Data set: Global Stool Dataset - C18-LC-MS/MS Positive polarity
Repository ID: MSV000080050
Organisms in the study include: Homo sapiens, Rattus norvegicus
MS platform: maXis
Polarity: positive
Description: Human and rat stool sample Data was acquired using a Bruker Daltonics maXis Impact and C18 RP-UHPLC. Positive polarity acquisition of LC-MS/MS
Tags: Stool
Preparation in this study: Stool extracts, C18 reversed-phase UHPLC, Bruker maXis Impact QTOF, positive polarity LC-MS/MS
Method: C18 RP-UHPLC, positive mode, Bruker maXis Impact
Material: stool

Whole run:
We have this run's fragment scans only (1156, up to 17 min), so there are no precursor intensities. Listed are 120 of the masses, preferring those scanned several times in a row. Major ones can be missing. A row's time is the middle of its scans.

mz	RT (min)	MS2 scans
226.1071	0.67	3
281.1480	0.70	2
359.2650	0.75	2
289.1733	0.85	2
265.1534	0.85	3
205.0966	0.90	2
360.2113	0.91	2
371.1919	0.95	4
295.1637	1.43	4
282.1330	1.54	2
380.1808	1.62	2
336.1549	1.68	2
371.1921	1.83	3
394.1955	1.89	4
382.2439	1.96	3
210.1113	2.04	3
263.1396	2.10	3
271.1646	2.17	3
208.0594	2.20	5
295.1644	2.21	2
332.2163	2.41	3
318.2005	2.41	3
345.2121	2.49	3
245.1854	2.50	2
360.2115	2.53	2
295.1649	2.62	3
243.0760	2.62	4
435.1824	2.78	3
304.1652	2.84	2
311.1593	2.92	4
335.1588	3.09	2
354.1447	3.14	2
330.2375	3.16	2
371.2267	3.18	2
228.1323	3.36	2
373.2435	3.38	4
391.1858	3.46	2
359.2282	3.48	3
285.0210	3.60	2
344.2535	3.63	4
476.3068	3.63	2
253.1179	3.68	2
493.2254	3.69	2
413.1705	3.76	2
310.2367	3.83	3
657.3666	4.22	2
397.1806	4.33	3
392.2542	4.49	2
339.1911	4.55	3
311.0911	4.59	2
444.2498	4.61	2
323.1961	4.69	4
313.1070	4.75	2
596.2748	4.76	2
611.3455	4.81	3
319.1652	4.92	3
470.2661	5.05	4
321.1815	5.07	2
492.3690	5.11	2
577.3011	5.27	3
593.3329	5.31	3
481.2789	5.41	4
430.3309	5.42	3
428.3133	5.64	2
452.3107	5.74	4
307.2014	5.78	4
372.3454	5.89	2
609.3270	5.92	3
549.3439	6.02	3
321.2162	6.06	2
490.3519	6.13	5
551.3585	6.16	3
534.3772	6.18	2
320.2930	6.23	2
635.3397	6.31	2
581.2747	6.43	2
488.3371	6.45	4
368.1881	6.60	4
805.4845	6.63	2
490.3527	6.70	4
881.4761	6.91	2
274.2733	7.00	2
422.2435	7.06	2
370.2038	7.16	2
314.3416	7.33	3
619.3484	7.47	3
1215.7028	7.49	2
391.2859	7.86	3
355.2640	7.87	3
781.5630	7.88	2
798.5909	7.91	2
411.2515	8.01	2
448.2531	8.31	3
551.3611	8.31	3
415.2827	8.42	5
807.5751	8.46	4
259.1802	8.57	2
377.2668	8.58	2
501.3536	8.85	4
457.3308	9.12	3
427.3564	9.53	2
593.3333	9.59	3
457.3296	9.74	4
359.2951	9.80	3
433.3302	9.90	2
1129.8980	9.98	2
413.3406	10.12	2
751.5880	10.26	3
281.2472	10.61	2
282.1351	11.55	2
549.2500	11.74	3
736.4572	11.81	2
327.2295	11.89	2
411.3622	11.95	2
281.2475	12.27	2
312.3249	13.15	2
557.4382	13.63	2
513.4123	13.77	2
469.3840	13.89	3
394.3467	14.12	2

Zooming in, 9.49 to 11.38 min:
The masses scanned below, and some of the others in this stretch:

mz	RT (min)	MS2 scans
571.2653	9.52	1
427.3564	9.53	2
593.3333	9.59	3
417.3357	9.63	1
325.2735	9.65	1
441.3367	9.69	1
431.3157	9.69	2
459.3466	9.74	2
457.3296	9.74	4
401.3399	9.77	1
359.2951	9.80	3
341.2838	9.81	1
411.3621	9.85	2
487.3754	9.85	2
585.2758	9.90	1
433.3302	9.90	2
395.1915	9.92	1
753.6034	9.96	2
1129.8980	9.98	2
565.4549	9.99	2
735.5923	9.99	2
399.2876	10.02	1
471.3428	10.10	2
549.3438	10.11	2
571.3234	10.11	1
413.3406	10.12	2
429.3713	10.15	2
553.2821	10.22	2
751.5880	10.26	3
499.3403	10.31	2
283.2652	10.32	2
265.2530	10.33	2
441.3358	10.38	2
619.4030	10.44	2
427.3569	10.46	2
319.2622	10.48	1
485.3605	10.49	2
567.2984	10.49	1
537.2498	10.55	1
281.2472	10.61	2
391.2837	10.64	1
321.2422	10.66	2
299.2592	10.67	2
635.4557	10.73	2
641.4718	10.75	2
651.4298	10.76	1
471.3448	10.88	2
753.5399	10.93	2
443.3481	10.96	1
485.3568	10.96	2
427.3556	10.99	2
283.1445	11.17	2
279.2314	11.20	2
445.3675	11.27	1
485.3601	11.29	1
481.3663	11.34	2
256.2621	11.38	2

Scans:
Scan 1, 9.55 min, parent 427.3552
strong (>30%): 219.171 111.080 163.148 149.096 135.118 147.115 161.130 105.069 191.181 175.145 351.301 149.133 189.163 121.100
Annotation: Ion formula probably C29H47O2+.

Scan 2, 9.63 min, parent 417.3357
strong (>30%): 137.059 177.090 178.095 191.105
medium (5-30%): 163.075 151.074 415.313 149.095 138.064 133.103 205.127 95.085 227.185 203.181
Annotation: Ion formula C27H45O3+; adduct and structure open.
Annotated peaks:
- 95.085 C7H11+
- 137.059 C8H9O2+
- 149.095 C10H13O+
- 151.074 C9H11O2+
- 163.075 C10H11O2+
- 177.090 C11H13O2+
- 191.105 C12H15O2+

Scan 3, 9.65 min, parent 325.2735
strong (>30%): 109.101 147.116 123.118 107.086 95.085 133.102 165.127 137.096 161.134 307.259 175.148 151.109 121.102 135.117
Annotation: Ion formula C20H37O3+; adduct and structure open.
Annotated peaks:
- 95.085 C7H11+
- 107.086 C8H11+
- 109.101 C8H13+
- 121.102 C9H13+
- 123.118 C9H15+
- 135.117 C10H15+
- 137.096 C9H13O+
- 147.116 C11H15+
- 165.127 C11H17O+
- 175.148 C13H19+

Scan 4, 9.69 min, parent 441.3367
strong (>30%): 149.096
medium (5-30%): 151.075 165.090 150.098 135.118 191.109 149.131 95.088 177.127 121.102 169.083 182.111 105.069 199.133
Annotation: Ion formula C29H45O3+; adduct and structure open.
Structure candidates for C29H44O3 [M+H]+, most likely first:
- Vatiquinone, CC(C)=CCCC(C)=CCCC(C)=CCCC(C)(O)CCC1=C(C)C(=O)C(C)=C(C)C1=O: 0.33
- CC1(C)CCC2=C(C1)C1CCC3C4(C)CCC(O)C(C)(C=O)C4CCC3(C)C1(C)CC2=O: 0.07
- 13'-hydroxy-alpha-tocotrienol, CC(=CCCC(C)=CCCC(C)=CCCC1(C)CCc2c(C)c(O)c(C)c(C)c2O1)CO: 0.04
- something else: 0.56
Annotated peaks:
- 105.069 C8H9+
- 121.102 C9H13+
- 135.118 C10H15+
- 149.096 C10H13O+
- 149.131 C11H17+
- 151.075 C9H11O2+
- 165.090 C10H13O2+
- 177.127 C12H17O+
- 199.133 C11H19O3+

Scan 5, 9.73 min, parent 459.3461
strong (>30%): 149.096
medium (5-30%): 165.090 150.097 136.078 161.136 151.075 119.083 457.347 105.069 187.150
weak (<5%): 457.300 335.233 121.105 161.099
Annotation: Ion formula probably C29H47O4+.
Annotated peaks:
- 105.069 C8H9+
- 149.096 C10H13O+
- 151.075 C9H11O2+
- 165.090 C10H13O2+

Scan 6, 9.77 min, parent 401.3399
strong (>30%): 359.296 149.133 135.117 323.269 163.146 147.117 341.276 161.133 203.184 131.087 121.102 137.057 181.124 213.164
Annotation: Ion formula probably C27H45O2+.
Structure candidates for C27H46O3 [M+H-H2O]+, most likely first:
- CC(C)OC(=O)CCC(C)C1CCC2C3CCC4CC(O)CCC4(C)C3CCC12C: 0.23
- CCCOC(=O)CCC(C)C1CCC2C3CCC4CC(O)CCC4(C)C3CCC12C: 0.06
- CCCOC1CCC2(C)C(CCC3C2CCC2(C)C(C(C)CCC(=O)O)CCC32)C1: 0.03
- something else: 0.68
Annotated peaks:
- 121.102 C9H13+
- 135.117 C10H15+
- 147.117 C11H15+
- 149.133 C11H17+
- 161.133 C12H17+
- 213.164 C16H21+
- 359.296 C24H39O2+

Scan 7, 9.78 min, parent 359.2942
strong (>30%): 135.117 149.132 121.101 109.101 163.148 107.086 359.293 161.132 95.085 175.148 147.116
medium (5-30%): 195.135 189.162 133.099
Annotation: Ion formula C24H39O2+; adduct and structure open.
Annotated peaks:
- 95.085 C7H11+
- 107.086 C8H11+
- 109.101 C8H13+
- 121.101 C9H13+
- 135.117 C10H15+
- 147.116 C11H15+
- 149.132 C11H17+
- 161.132 C12H17+
- 163.148 C12H19+
- 175.148 C13H19+
- 189.162 C14H21+
- 359.293 C24H39O2+ (precursor)

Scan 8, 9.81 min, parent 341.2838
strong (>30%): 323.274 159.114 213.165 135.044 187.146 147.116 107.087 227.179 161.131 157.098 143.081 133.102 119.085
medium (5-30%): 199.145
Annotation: Ion formula C24H37O+; adduct and structure open.
Annotated peaks:
- 119.085 C9H11+
- 133.102 C10H13+
- 147.116 C11H15+
- 161.131 C12H17+
- 187.146 C14H19+
- 213.165 C16H21+
- 227.179 C17H23+
- 323.274 C24H35+

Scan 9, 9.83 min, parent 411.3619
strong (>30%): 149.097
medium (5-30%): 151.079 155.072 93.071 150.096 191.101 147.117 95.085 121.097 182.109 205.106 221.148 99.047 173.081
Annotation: Ion formula probably C29H47O+.
Annotated peaks:
- 93.071 C7H9+
- 95.085 C7H11+
- 147.117 C11H15+
- 149.097 C10H13O+

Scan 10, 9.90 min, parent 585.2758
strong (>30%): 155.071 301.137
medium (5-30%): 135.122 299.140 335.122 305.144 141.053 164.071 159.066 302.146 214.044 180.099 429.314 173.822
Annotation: Unknown.

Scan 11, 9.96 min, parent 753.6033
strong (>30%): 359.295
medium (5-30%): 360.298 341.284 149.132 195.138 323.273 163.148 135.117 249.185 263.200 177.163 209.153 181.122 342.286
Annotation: Ion formula C48H81O6+; adduct and structure open.
Annotated peaks:
- 135.117 C10H15+
- 149.132 C11H17+
- 163.148 C12H19+
- 177.163 C13H21+
- 181.122 C11H17O2+
- 195.138 C12H19O2+
- 209.153 C13H21O2+
- 249.185 C16H25O2+
- 263.200 C17H27O2+
- 323.273 C24H35+
- 341.284 C24H37O+
- 359.295 C24H39O2+

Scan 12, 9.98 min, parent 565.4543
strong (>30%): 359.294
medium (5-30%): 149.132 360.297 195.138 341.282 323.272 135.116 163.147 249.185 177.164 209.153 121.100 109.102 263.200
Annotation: Low-mass fragments fit 149.132 C11H17+, 135.116 C10H15+, 121.100 C9H13+, 109.102 C8H13+.

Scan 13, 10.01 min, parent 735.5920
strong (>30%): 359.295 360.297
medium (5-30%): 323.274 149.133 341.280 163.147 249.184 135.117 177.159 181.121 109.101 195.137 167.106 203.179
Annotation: [M+H]+ of C48H78O5; a weak lead is CC(CCC(=O)OC1CCC2(C)C(CCC3C2CCC2(C)C(C(C)CCC(=O)O)CCC32)C1)C1CCC2C3CCC4CC(O)CCC4(C)C3CCC12C or something close to it.
Structure candidates for C48H78O5 [M+H]+, most likely first:
- CC(CCC(=O)OC1CCC2(C)C(CCC3C2CCC2(C)C(C(C)CCC(=O)O)CCC32)C1)C1CCC2C3CCC4CC(O)CCC4(C)C3CCC12C: 0.25
- CC(CCC(=O)OC(=O)CCC(C)C1CCC2C3CCC4CC(O)CCC4(C)C3CCC12C)C1CCC2C3CCC4CC(O)CCC4(C)C3CCC12C: 0.04
- something else: 0.71
Annotated peaks:
- 109.101 C8H13+
- 135.117 C10H15+
- 149.133 C11H17+
- 163.147 C12H19+
- 167.106 C10H15O2+
- 181.121 C11H17O2+
- 195.137 C12H19O2+
- 203.179 C15H23+
- 249.184 C16H25O2+
- 323.274 C24H35+
- 359.295 C24H39O2+

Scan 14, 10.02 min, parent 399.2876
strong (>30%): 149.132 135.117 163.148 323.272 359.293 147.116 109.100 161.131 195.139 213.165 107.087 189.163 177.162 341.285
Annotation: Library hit: Lithocholic acid; C24H40O3; [M+Na]+; C1CC(C(C)CCC(=O)O)C2(C)CCC3C(CCC4CC(O)CCC43C)C12.
Annotated peaks:
- 109.100 C8H13+
- 135.117 C10H15+
- 147.116 C11H15+
- 149.132 C11H17+
- 161.131 C12H17+
- 163.148 C12H19+
- 189.163 C14H21+
- 195.139 C12H19O2+
- 341.285 C24H37O+

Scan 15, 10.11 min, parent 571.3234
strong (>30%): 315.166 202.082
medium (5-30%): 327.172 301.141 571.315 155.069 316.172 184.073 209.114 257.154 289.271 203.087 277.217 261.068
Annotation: Not annotated.

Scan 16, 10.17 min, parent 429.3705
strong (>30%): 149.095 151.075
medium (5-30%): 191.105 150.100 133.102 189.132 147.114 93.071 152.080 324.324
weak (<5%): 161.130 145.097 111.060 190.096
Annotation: Ion formula probably C29H49O2+. This scan alone may not settle the call.
Annotated peaks:
- 93.071 C7H9+
- 133.102 C10H13+
- 149.095 C10H13O+
- 151.075 C9H11O2+
- 191.105 C12H15O2+

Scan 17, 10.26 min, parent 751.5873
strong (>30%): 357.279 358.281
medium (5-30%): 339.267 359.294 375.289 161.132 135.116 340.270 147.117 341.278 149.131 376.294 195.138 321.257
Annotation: C48H79O6+; most likely C48H78O6 as [M+H]+. No structure assigned.
Structure candidates for C48H78O6 [M+H]+, most likely first:
- CC(CCC(=O)O)C1CCC2C3CCC4CC(OC(=O)CCC(C)C5CCC6C7CC(O)C8CC(O)CCC8(C)C7CCC56C)CCC4(C)C3CCC12C: 0.12
- CC(CCC(=O)OC1CCC2(C)C(CCC3C2CC(O)C2(C)C(C(C)CCC(=O)O)CCC32)C1)C1CCC2C3CCC4CC(O)CCC4(C)C3CCC12C: 0.09
- CC(CCC(=O)O)C1CCC2C3CCC4CC(OC(=O)CCC(C)C5CCC6C7CCC8CC(O)CCC8(C)C7CC(O)C56C)CCC4(C)C3CCC12C: 0.08
- CC(CCC(=O)OC1CCC2(C)C(C1)CC(O)C1C2CCC2(C)C(C(C)CCC(=O)O)CCC12)C1CCC2C3CCC4CC(O)CCC4(C)C3CCC12C (in silico): 0.06
- CC(CCC(=O)O)C1CCC2C3CCC4CC(OC(=O)CCC(C)C5CCC6C7C(O)CC8CC(O)CCC8(C)C7CCC56C)CCC4(C)C3CCC12C: 0.05
- something else: 0.60
Annotated peaks:
- 135.116 C10H15+
- 147.117 C11H15+
- 149.131 C11H17+
- 161.132 C12H17+
- 195.138 C12H19O2+
- 321.257 C24H33+
- 339.267 C24H35O+
- 357.279 C24H37O2+
- 359.294 C24H39O2+
- 375.289 C24H39O3+

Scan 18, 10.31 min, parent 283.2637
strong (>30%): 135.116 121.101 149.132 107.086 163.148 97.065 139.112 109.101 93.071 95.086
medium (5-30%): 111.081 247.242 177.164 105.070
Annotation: C18H35O2+; most likely C18H34O2 as [M+H]+. No structure assigned.
Annotated peaks:
- 95.086 C7H11+
- 97.065 C6H9O+
- 105.070 C8H9+
- 107.086 C8H11+
- 109.101 C8H13+
- 111.081 C7H11O+
- 121.101 C9H13+
- 135.116 C10H15+
- 139.112 C9H15O+
- 149.132 C11H17+
- 247.242 C18H31+

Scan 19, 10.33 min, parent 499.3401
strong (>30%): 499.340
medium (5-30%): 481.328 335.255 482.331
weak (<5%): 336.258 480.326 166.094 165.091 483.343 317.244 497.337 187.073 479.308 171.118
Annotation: C29H48NaO5+; most likely C29H48O5 as [M+Na]+. No structure assigned.
Structure candidates for C29H48O5 [M+Na]+, most likely first:
- CC1=C(C)C(=O)C(CCC(C)(O)CCCC(C)CCCC(C)CCCC(C)C(=O)O)=C(C)C1=O: 0.20
- Cc1c(C)c2c(c(C)c1O)CCC(C)(CCCC(C)CCCC(C)(O)CCCC(C)C(=O)O)O2 (in silico): 0.14
- something else: 0.66
Annotated peaks:
- 165.091 C10H13O2+
- 481.328 C29H46NaO4+
- 499.340 C29H48NaO5+ (precursor)

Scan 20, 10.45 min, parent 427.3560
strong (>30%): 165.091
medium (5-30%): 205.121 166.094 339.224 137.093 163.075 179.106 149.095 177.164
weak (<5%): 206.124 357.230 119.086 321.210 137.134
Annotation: C29H47O2+; most likely C29H46O2 as [M+H]+. No structure assigned.
Annotated peaks:
- 119.086 C9H11+
- 149.095 C10H13O+
- 163.075 C10H11O2+
- 165.091 C10H13O2+
- 177.164 C13H21+
- 179.106 C11H15O2+
- 205.121 C13H17O2+

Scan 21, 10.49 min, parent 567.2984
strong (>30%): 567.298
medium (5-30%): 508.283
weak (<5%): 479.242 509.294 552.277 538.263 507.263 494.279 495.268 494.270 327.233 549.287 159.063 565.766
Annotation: Neutral losses: H2O to 549.287.

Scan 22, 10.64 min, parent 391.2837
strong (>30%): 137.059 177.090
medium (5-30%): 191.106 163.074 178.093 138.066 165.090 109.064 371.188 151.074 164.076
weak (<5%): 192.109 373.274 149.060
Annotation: Ion formula C24H39O4+; adduct and structure open.
Annotated peaks:
- 109.064 C7H9O+
- 137.059 C8H9O2+
- 149.060 C9H9O2+
- 163.074 C10H11O2+
- 165.090 C10H13O2+
- 177.090 C11H13O2+
- 191.106 C12H15O2+
- 373.274 C24H37O3+

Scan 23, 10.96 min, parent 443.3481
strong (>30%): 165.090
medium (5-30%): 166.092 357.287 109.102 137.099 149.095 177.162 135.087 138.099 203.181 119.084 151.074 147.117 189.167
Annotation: Ion formula probably C29H47O3+. This spectrum alone may not be enough to confirm it.
Annotated peaks:
- 109.102 C8H13+
- 147.117 C11H15+
- 149.095 C10H13O+
- 151.074 C9H11O2+
- 165.090 C10H13O2+

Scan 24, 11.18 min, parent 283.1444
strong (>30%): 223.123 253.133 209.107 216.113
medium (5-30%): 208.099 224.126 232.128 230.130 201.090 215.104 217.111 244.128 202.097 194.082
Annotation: Ion formula probably C17H19N2O2+.
Annotated peaks:
- 201.090 C13H13O2+
- 209.107 C14H13N2+
- 215.104 C14H15O2+
- 223.123 C15H15N2+
- 253.133 C16H17N2O+

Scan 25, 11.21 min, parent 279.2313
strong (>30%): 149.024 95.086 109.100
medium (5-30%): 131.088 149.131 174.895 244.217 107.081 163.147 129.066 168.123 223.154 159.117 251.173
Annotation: Ion formula probably C18H31O2+. Some main peaks are unassigned, so the spectrum may be mixed.

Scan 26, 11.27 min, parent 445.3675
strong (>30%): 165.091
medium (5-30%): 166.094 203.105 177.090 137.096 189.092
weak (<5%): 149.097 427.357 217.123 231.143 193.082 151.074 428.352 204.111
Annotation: Ion formula C29H49O3+; adduct and structure open.
Annotated peaks:
- 137.096 C9H13O+
- 149.097 C10H13O+
- 165.091 C10H13O2+
- 177.090 C11H13O2+
- 189.092 C12H13O2+
- 203.105 C13H15O2+

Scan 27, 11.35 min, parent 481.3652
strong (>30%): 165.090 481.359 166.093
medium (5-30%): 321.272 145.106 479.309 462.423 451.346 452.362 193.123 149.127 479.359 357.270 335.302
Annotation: Low-mass fragments fit 149.127 C6H17N2O2+.

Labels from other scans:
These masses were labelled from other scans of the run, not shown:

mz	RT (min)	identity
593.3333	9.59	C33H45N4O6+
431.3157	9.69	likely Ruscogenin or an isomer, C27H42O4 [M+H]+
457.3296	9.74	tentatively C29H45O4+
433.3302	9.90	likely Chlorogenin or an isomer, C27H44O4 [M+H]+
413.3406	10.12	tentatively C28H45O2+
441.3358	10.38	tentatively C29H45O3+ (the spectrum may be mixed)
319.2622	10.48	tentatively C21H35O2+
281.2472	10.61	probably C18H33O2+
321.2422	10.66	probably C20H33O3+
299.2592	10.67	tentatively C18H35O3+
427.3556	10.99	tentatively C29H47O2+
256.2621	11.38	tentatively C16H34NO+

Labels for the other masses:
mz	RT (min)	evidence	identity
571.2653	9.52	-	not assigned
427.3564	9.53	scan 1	tentatively C29H47O2+
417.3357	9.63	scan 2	C27H45O3+
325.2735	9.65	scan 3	C20H37O3+
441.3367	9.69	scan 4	C29H45O3+
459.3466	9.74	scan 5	tentatively C29H47O4+
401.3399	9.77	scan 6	tentatively C27H45O2+
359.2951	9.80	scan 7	C24H39O2+
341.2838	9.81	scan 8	C24H37O+
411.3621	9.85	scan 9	tentatively C29H47O+
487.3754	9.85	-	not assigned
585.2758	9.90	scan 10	not assigned
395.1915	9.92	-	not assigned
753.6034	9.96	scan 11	C48H81O6+
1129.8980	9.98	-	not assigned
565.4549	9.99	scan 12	not assigned
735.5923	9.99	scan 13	tentatively CC(CCC(=O)OC1CCC2(C)C(CCC3C2CCC2(C)C(C(C)CCC(=O)O)CCC32)C1)C1CCC2C3CCC4CC(O)CCC4(C)C3CCC12C or an isomer, C48H78O5 [M+H]+
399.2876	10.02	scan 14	putatively Lithocholic acid, C24H40O3 [M+Na]+
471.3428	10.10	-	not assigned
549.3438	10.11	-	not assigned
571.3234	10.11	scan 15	not assigned
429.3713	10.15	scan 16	tentatively C29H49O2+
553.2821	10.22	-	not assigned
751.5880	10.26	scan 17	probably C48H78O6 [M+H]+
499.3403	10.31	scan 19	probably C29H48O5 [M+Na]+
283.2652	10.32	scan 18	probably C18H34O2 [M+H]+
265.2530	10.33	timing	probably [M+H-H2O]+ of the molecule that gives 283.2652 (C18H34O2)
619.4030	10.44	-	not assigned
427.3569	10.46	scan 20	probably C29H46O2 [M+H]+
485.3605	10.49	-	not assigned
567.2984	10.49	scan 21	not assigned
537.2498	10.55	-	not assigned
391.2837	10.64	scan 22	C24H39O4+
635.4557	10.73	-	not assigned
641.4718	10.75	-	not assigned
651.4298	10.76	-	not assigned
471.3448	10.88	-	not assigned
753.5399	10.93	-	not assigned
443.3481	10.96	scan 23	tentatively C29H47O3+
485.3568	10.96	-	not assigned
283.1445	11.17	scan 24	tentatively C17H19N2O2+
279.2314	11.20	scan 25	tentatively C18H31O2+ (the spectrum may be mixed)
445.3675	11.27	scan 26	C29H49O3+
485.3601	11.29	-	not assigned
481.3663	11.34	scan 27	not assigned

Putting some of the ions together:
- At 10.32 min, 2 masses probably come from one molecule, C18H34O2: 283.2652 [M+H]+ and 265.2530 [M+H-H2O]+.